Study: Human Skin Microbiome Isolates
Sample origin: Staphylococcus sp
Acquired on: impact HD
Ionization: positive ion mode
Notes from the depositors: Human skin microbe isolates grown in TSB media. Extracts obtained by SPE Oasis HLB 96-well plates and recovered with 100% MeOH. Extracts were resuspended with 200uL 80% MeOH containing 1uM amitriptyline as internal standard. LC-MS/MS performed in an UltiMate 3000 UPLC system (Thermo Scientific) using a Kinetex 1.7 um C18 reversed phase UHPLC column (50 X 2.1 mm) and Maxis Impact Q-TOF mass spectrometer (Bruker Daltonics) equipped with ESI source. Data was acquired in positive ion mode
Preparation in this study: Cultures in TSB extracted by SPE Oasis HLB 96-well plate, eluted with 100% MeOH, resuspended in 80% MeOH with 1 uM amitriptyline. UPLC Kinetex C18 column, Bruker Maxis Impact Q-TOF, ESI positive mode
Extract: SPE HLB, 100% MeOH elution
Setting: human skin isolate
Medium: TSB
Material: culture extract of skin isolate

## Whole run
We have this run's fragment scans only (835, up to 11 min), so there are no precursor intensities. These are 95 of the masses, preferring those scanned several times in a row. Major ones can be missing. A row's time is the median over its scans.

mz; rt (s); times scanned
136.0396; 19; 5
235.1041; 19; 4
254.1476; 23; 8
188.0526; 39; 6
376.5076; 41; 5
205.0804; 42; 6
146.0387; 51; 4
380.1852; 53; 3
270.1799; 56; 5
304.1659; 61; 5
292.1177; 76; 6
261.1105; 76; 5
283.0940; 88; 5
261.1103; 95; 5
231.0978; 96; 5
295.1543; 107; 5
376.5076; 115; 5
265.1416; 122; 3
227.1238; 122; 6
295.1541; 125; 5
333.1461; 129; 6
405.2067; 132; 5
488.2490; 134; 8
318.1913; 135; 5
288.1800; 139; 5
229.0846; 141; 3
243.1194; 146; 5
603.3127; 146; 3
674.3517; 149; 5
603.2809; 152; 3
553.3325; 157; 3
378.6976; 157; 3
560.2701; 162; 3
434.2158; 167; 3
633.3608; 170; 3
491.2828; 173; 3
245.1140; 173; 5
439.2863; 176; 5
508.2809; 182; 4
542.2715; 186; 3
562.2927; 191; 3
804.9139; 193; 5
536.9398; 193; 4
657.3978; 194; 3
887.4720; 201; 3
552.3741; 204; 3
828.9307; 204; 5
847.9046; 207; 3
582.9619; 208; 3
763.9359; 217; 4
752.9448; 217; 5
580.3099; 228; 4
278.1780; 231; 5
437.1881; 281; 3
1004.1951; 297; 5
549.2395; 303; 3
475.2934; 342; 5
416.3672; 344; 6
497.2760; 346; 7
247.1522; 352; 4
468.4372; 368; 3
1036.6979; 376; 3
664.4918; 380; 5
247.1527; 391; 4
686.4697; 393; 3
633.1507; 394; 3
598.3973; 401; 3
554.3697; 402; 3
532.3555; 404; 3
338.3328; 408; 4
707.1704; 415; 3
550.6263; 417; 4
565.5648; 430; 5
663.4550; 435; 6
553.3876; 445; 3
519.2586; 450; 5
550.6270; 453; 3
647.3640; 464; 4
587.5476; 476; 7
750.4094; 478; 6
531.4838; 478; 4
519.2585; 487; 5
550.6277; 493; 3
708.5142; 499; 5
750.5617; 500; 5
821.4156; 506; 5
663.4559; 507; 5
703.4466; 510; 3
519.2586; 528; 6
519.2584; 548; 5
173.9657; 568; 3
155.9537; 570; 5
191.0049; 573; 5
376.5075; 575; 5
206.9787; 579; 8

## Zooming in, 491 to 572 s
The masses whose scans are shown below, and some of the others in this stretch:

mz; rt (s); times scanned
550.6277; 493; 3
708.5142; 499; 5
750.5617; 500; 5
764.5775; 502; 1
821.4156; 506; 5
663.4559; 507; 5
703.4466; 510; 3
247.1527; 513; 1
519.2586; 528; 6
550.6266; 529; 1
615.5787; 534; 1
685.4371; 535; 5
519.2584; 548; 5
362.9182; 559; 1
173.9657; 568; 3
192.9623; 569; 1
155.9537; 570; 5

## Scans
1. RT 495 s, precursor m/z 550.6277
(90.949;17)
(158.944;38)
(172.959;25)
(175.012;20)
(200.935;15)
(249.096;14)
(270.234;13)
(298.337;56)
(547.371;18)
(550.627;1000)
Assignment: Reads as inorganic or metal-containing ion. This scan alone may not settle the call. Estimated probability 0.78.

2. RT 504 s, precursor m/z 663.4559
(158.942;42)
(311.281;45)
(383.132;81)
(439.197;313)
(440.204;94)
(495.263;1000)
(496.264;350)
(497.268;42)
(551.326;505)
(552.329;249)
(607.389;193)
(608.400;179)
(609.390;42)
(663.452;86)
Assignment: Ion formula C42H64O4P+; adduct and structure open. This scan alone may not settle the call.

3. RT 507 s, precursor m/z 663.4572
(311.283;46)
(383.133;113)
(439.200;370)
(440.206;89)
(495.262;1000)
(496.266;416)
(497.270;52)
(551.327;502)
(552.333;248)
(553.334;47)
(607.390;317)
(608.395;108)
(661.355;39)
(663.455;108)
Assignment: Ion formula probably C42H64O4P+. This scan alone may not settle the call.

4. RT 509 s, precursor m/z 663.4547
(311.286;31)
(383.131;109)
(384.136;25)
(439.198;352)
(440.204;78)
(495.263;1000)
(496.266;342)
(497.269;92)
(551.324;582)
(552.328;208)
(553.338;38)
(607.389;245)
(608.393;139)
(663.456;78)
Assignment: Ion formula C42H64O4P+; adduct and structure open. This scan alone may not settle the call.

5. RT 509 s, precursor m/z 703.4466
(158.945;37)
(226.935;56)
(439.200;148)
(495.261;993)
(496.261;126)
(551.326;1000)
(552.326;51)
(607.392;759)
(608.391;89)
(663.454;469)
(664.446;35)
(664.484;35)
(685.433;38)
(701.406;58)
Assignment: Ion formula probably C42H65NaO5P+. Estimated probability 0.87.
Peak formulas, by exact mass: 663.454 C42H64O4P+ (loss of HNaO); 607.392 C38H56O4P+ (loss of C4H9NaO); 551.326 C32H49NaO4P+ (loss of C10H16O); 439.200 C24H33NaO4P+

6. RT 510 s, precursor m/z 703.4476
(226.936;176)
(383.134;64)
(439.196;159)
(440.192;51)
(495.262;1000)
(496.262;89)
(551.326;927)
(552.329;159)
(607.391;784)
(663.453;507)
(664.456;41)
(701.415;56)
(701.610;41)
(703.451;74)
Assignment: Ion formula probably C42H65NaO5P+. Estimated probability 0.87.
Peak formulas, by exact mass: 703.451 precursor; 607.391 C38H56O4P+ (loss of C4H9NaO); 551.326 C32H49NaO4P+ (loss of C10H16O); 495.262 C28H41NaO4P+

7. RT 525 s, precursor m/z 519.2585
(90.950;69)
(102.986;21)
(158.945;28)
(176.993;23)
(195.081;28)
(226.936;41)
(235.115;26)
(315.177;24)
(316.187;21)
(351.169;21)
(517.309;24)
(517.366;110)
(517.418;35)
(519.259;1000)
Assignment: Ion formula C27H34F3N4O3+; adduct and structure open.

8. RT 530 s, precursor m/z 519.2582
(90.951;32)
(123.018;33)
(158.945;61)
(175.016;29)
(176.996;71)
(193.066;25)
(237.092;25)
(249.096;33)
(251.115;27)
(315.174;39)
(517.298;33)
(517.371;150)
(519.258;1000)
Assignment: Ion formula probably C27H34F3N4O3+. This scan alone may not settle the call.

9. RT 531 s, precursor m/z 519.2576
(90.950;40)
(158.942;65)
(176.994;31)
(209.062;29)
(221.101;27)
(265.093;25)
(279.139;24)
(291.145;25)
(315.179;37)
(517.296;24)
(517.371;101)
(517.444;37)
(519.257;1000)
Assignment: Ion formula probably C27H34F3N4O3+. This scan alone may not settle the call.

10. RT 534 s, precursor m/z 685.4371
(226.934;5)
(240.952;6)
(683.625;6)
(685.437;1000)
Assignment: Ion formula C42H63NaO4P+; adduct and structure open. Another ion of the same compound would help confirm this.

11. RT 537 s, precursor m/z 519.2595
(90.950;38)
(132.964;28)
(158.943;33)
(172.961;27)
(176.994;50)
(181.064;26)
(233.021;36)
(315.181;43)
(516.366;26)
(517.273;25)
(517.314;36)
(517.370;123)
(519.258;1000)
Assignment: Ion formula probably C27H34F3N4O3+. This scan alone may not settle the call.

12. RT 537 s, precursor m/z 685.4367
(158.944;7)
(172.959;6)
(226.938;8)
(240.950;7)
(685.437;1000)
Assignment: Ion formula probably C42H63NaO4P+. Another ion of the same compound would help confirm this.

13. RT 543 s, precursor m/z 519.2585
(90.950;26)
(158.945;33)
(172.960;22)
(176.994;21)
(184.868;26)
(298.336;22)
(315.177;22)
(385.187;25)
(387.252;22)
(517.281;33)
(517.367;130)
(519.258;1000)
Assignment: Ion formula probably C27H34F3N4O3+. This scan alone may not settle the call.

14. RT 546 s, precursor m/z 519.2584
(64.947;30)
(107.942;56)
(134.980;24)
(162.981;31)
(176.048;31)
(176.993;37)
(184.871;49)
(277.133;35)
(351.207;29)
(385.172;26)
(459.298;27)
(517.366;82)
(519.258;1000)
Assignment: Ion formula probably C26H40NaO9+. This scan alone may not settle the call.

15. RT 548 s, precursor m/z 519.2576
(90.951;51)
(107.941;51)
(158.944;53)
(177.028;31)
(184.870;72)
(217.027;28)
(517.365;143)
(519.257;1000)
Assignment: Ion formula probably C27H34F3N4O3+. This scan alone may not settle the call.

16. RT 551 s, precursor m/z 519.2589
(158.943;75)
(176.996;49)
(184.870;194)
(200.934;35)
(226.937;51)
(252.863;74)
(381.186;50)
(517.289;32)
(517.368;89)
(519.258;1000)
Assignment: Ion formula probably C27H34F3N4O3+. This scan alone may not settle the call.

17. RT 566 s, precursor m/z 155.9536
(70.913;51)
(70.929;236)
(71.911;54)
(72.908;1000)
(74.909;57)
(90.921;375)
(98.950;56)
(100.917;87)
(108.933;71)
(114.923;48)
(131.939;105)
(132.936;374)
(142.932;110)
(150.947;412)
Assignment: Reads as inorganic or metal-containing ion. Estimated probability 0.80.

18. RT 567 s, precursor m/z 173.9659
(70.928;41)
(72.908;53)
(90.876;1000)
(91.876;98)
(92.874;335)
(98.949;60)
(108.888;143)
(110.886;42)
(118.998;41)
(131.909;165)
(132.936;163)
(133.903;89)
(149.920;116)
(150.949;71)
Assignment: Reads as inorganic or metal-containing ion. Estimated probability 0.80.

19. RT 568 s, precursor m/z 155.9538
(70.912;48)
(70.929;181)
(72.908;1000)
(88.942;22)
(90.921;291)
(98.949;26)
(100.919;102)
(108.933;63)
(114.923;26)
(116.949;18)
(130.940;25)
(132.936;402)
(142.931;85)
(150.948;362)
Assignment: Reads as inorganic or metal-containing ion. Estimated probability 0.80.

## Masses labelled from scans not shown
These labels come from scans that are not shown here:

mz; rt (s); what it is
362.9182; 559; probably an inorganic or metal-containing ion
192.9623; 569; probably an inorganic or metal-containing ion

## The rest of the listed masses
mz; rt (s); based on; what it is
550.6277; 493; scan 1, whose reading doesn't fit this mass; not assigned
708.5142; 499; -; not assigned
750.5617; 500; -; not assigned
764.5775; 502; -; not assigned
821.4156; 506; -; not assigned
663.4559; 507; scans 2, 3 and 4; probably C42H64O4P+
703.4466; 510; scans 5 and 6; tentatively C42H65NaO5P+
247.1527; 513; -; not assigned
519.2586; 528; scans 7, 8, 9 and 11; probably C27H34F3N4O3+
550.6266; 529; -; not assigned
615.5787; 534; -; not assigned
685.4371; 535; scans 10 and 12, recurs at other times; probably C42H63NaO4P+ (perhaps background, or a peak's tail)
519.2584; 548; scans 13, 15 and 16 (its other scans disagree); tentatively C27H34F3N4O3+
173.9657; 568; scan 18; probably an inorganic or metal-containing ion
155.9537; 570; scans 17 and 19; probably an inorganic or metal-containing ion